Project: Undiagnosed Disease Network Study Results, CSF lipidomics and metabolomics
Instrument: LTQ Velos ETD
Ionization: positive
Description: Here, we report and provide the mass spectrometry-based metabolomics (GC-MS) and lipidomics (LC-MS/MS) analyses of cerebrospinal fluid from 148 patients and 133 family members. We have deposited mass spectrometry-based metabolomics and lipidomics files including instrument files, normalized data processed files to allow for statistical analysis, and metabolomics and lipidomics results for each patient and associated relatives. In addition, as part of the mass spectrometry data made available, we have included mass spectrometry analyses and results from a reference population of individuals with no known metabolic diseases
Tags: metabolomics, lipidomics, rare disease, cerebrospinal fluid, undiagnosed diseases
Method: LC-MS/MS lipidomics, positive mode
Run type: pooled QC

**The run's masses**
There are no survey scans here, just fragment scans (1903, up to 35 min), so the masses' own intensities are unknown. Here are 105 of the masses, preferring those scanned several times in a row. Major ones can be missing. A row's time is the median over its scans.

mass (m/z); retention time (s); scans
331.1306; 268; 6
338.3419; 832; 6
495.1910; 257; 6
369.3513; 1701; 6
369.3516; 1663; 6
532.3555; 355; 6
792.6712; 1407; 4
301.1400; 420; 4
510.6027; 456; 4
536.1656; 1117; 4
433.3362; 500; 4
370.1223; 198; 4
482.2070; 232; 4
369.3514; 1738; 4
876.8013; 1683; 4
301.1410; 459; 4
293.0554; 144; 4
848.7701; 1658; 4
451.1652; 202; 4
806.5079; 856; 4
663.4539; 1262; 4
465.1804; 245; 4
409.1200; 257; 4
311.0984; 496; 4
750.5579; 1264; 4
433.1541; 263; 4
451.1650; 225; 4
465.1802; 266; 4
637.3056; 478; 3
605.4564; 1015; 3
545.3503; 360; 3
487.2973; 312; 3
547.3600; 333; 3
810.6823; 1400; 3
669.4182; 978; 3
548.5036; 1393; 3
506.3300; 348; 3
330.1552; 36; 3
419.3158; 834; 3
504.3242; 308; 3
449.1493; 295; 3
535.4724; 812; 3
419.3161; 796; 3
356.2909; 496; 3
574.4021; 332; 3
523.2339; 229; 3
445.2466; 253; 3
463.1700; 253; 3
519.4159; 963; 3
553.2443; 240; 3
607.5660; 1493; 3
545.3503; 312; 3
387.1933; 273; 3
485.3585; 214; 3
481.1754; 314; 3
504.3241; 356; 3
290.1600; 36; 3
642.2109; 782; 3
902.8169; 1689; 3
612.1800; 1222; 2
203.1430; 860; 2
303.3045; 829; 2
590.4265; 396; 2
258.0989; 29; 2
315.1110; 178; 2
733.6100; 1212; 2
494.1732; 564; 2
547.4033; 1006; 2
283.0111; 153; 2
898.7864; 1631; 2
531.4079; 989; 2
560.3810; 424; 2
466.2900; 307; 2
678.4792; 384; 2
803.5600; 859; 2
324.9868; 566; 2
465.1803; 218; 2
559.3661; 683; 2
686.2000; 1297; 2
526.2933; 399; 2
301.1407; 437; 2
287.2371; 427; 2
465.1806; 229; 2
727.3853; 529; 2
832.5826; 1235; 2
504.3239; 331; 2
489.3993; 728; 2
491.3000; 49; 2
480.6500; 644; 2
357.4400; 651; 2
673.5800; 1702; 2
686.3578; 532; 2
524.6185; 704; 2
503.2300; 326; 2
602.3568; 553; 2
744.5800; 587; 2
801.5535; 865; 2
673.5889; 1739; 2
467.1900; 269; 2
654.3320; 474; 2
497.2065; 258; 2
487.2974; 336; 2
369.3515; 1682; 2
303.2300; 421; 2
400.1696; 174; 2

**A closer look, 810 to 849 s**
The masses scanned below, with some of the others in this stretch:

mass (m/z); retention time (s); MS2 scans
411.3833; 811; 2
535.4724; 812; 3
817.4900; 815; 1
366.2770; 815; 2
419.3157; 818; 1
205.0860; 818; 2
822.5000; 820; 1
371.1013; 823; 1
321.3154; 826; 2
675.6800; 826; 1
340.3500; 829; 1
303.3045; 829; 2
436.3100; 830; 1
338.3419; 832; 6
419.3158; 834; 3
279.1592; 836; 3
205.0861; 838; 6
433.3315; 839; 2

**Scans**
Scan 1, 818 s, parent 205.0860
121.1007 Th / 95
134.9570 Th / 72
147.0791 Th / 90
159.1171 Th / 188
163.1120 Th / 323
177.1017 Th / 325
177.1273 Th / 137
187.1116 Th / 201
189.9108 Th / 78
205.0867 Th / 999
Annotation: Ion formula probably C12H13O3+. A better scan would help confirm this.

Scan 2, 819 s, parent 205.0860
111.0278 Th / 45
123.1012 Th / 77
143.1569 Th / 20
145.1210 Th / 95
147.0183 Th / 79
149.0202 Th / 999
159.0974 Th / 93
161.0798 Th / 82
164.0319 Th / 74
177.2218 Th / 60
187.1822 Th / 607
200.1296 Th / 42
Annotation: Composition C12H13O3+; not identified further. A better scan would help confirm this. Some main peaks are unassigned, so the spectrum may be mixed.

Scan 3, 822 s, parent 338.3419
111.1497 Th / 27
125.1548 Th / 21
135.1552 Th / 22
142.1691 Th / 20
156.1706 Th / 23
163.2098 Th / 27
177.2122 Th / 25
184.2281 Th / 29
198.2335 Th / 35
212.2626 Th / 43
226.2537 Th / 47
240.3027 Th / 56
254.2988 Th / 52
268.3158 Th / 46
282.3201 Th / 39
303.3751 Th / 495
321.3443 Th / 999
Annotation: Ion formula probably C22H44NO+. A better scan would help confirm this. Some main peaks are unassigned, so the spectrum may be mixed.

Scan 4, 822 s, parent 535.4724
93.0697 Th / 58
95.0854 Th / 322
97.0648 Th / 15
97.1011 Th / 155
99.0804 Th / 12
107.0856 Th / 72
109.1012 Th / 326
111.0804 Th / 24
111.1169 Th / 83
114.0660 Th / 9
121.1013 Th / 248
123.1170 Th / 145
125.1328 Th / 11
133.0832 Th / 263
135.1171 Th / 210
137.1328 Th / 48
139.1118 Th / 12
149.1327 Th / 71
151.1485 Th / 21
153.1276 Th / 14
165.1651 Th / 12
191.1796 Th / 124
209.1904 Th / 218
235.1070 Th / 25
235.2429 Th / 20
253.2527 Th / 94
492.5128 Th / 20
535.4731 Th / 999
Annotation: Ion formula probably C34H63O4+.
Peak assignments:
  m/z 93.0697 C7H9+
  m/z 95.0854 C7H11+
  m/z 97.0648 C6H9O+
  m/z 97.1011 C7H13+
  m/z 107.0856 C8H11+
  m/z 109.1012 C8H13+
  m/z 111.0804 C7H11O+
  m/z 111.1169 C8H15+
  m/z 121.1013 C9H13+
  m/z 123.1170 C9H15+
  m/z 135.1171 C10H15+
  m/z 137.1328 C10H17+
  m/z 149.1327 C11H17+
  m/z 151.1485 C11H19+
  m/z 153.1276 C10H17O+
  m/z 191.1796 C14H23+
  m/z 209.1904 C14H25O+
  m/z 235.2429 C17H31+
  m/z 253.2527 C17H33O+
  m/z 535.4731 precursor

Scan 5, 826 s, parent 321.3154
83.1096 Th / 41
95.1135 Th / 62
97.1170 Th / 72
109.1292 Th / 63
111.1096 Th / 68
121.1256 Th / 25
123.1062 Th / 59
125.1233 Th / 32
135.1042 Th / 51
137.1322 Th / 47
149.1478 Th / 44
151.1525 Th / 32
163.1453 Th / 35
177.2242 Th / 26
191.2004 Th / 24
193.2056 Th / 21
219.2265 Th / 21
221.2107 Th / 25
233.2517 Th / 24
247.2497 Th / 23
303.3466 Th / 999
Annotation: Composition C22H41O+; not identified further. A better scan would help confirm this. Some main peaks are unassigned, so the spectrum may be mixed.

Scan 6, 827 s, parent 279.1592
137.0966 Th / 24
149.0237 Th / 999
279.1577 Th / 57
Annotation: Tentatively Dibutyl phthalate, CCCCOC(=O)c1ccccc1C(=O)OCCCC or a related isomer (C16H22O4, [M+H]+).
Peak assignments:
  m/z 149.0237 C8H5O3+
  m/z 279.1577 precursor

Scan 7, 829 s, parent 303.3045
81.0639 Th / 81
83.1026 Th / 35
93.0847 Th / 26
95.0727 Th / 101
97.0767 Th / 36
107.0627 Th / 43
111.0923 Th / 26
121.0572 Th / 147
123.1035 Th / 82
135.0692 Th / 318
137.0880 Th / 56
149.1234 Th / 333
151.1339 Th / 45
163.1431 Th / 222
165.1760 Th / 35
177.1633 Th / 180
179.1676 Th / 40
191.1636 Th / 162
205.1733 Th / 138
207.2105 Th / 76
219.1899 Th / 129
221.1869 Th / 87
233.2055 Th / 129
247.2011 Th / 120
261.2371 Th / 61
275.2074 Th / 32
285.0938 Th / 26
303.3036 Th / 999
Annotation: Composition C22H39+; not identified further. A better scan would help confirm this. Some main peaks are unassigned, so the spectrum may be mixed.

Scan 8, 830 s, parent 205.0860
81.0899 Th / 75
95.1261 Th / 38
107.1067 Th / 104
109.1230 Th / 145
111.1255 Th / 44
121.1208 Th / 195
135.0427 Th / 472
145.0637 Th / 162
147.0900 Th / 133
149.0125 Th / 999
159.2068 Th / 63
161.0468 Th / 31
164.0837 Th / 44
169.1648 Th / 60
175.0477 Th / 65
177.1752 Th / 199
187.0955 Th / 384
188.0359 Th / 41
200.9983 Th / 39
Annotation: Ion formula probably C12H13O3+. A better scan would help confirm this. Some main peaks are unassigned, so the spectrum may be mixed.

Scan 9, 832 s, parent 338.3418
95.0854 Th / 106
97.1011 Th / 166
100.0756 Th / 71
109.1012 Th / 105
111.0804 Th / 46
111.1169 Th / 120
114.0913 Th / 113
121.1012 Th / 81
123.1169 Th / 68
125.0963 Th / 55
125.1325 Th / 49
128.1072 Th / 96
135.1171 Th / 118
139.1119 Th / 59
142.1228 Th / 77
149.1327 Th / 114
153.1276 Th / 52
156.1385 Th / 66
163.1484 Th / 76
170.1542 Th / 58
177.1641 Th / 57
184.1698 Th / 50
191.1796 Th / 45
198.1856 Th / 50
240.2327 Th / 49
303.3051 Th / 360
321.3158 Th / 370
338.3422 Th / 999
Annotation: Lipid FA 22:1 amide (C22H43NO, [M+H]+), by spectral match. Double-bond position and branching are not determined.
Peak assignments:
  m/z 97.1011 C7H13+
  m/z 109.1012 C8H13+
  m/z 111.1169 C8H15+
  m/z 114.0913 C6H12NO+
  m/z 121.1012 C9H13+
  m/z 123.1169 C9H15+
  m/z 125.1325 C9H17+
  m/z 128.1072 C7H14NO+
  m/z 135.1171 C10H15+
  m/z 139.1119 C9H15O+
  m/z 142.1228 C8H16NO+
  m/z 149.1327 C11H17+
  m/z 153.1276 C10H17O+
  m/z 156.1385 C9H18NO+
  m/z 163.1484 C12H19+
  m/z 170.1542 C10H20NO+
  m/z 177.1641 C13H21+
  m/z 184.1698 C11H22NO+
  m/z 198.1856 C12H24NO+
  m/z 240.2327 C15H30NO+
  m/z 303.3051 C22H39+
  m/z 321.3158 C22H41O+
  m/z 338.3422 precursor

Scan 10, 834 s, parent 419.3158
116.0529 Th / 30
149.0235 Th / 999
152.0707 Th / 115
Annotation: C26H43O4+; most likely C26H42O4 as [M+H]+. No structure assigned.
Peak assignments:
  m/z 149.0235 C8H5O3+

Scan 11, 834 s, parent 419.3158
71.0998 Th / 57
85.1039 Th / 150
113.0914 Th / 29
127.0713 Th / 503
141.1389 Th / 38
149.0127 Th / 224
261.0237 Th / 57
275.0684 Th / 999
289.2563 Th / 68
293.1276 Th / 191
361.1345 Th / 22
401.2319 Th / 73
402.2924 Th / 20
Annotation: Composition C26H43O4+; not identified further. A better scan would help confirm this. Some main peaks are unassigned, so the spectrum may be mixed.

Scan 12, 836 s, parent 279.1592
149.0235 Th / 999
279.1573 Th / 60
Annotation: Tentatively Dibutyl phthalate, CCCCOC(=O)c1ccccc1C(=O)OCCCC or a related isomer (C16H22O4, [M+H]+).
Ranked candidates for C16H22O4 [M+H]+:
  0.36 Dibutyl phthalate, CCCCOC(=O)c1ccccc1C(=O)OCCCC
  0.06 Octyl hydrogen phthalate, CCCCCCCCOC(=O)c1ccccc1C(=O)O
  0.05 Diisobutyl phthalate, CC(C)COC(=O)c1ccccc1C(=O)OCC(C)C
  0.53 none of these
Peak assignments:
  m/z 149.0235 C8H5O3+
  m/z 279.1573 precursor

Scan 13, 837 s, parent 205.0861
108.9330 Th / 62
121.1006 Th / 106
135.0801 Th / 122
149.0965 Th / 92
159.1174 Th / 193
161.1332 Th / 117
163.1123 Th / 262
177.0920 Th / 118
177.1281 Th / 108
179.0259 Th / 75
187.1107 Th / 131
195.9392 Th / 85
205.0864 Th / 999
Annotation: Composition C12H13O3+; not identified further. A better scan would help confirm this.

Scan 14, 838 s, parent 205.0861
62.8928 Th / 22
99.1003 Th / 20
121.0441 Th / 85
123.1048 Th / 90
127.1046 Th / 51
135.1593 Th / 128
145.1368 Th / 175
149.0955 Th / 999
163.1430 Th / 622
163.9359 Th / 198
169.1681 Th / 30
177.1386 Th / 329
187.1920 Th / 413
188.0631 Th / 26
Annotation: Ion formula probably C12H13O3+. Some main peaks are unassigned, so the spectrum may be mixed.

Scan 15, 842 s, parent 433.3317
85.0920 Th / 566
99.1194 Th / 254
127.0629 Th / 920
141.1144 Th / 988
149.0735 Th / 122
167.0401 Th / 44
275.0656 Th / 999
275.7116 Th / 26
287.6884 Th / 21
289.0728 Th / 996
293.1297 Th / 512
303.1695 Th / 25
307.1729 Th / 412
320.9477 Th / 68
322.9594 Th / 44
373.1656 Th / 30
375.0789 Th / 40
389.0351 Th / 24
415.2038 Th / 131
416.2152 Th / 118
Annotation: Ion formula probably C27H45O4+. A better scan would help confirm this. Some main peaks are unassigned, so the spectrum may be mixed.

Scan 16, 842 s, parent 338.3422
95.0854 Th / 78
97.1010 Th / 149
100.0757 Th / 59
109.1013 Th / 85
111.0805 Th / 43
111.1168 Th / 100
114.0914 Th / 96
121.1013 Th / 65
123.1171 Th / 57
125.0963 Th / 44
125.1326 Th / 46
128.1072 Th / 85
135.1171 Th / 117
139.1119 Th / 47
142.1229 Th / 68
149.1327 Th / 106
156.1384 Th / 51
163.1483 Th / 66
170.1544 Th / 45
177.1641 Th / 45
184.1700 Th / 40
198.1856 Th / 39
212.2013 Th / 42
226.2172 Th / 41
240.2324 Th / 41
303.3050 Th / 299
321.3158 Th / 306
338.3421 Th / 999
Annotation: Lipid FA 22:1 amide (C22H43NO, [M+H]+), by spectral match.
Peak assignments:
  m/z 97.1010 C7H13+
  m/z 109.1013 C8H13+
  m/z 111.1168 C8H15+
  m/z 114.0914 C6H12NO+
  m/z 121.1013 C9H13+
  m/z 123.1171 C9H15+
  m/z 125.1326 C9H17+
  m/z 128.1072 C7H14NO+
  m/z 135.1171 C10H15+
  m/z 139.1119 C9H15O+
  m/z 142.1229 C8H16NO+
  m/z 149.1327 C11H17+
  m/z 156.1384 C9H18NO+
  m/z 163.1483 C12H19+
  m/z 170.1544 C10H20NO+
  m/z 177.1641 C13H21+
  m/z 184.1700 C11H22NO+
  m/z 198.1856 C12H24NO+
  m/z 212.2013 C13H26NO+
  m/z 226.2172 C14H28NO+
  m/z 240.2324 C15H30NO+
  m/z 303.3050 C22H39+
  m/z 321.3158 C22H41O+
  m/z 338.3421 precursor

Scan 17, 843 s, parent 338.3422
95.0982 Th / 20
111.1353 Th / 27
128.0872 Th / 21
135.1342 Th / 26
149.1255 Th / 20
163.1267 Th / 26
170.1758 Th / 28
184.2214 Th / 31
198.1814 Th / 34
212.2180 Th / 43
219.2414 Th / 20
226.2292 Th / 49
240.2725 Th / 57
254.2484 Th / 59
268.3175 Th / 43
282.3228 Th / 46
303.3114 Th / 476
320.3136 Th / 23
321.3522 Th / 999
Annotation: Ion formula probably C22H44NO+. A better scan would help confirm this. Some main peaks are unassigned, so the spectrum may be mixed.

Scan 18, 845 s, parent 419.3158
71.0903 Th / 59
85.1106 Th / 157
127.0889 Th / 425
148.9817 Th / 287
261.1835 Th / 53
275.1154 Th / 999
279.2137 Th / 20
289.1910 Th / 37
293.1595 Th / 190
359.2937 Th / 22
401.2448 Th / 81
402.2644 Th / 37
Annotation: Composition C26H43O4+; not identified further. A better scan would help confirm this. Some main peaks are unassigned, so the spectrum may be mixed.

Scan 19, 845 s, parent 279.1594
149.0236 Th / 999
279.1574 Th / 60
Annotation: Tentatively Dibutyl phthalate, CCCCOC(=O)c1ccccc1C(=O)OCCCC or a related isomer (C16H22O4, [M+H]+). Class: Benzene and substituted derivatives.
Peak assignments:
  m/z 149.0236 C8H5O3+
  m/z 279.1574 precursor

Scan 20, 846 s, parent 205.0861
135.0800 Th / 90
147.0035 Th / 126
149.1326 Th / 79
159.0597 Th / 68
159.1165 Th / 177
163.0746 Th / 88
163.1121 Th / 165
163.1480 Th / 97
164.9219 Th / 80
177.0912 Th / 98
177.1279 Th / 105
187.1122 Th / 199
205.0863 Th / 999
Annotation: Ion formula probably C12H13O3+. A better scan would help confirm this.

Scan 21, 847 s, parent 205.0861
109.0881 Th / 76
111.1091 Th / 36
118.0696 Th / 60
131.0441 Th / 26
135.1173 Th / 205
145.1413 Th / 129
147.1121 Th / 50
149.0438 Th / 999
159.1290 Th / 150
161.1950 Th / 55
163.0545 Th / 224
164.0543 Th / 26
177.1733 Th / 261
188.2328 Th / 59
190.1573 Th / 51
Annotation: Composition C12H13O3+; not identified further. A better scan would help confirm this. Some main peaks are unassigned, so the spectrum may be mixed.

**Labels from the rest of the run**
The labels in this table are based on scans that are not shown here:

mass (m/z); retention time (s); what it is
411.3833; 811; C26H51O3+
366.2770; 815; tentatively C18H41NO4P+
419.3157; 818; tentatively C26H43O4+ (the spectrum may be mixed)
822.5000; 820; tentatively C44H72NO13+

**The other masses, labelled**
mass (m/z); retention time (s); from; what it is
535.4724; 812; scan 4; tentatively C34H63O4+
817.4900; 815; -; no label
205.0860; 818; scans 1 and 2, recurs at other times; tentatively C12H13O3+ (perhaps background, or a peak's tail)
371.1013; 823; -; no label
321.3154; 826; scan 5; probably C22H41O+ (the spectrum may be mixed)
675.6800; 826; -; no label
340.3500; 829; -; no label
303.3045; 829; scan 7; probably C22H39+ (the spectrum may be mixed)
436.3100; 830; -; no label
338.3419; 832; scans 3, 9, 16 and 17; putatively FA 22:1 amide, C22H43NO [M+H]+, usually a lab contaminant
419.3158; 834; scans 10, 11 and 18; probably C26H42O4 [M+H]+
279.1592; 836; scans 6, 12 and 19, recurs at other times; tentatively Dibutyl phthalate or an isomer, C16H22O4 [M+H]+, usually a lab contaminant (perhaps background, or a peak's tail)
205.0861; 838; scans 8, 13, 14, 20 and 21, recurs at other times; tentatively C12H13O3+ (the spectrum may be mixed) (perhaps background, or a peak's tail)
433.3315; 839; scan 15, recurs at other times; tentatively C27H45O4+ (the spectrum may be mixed) (perhaps background, or a peak's tail)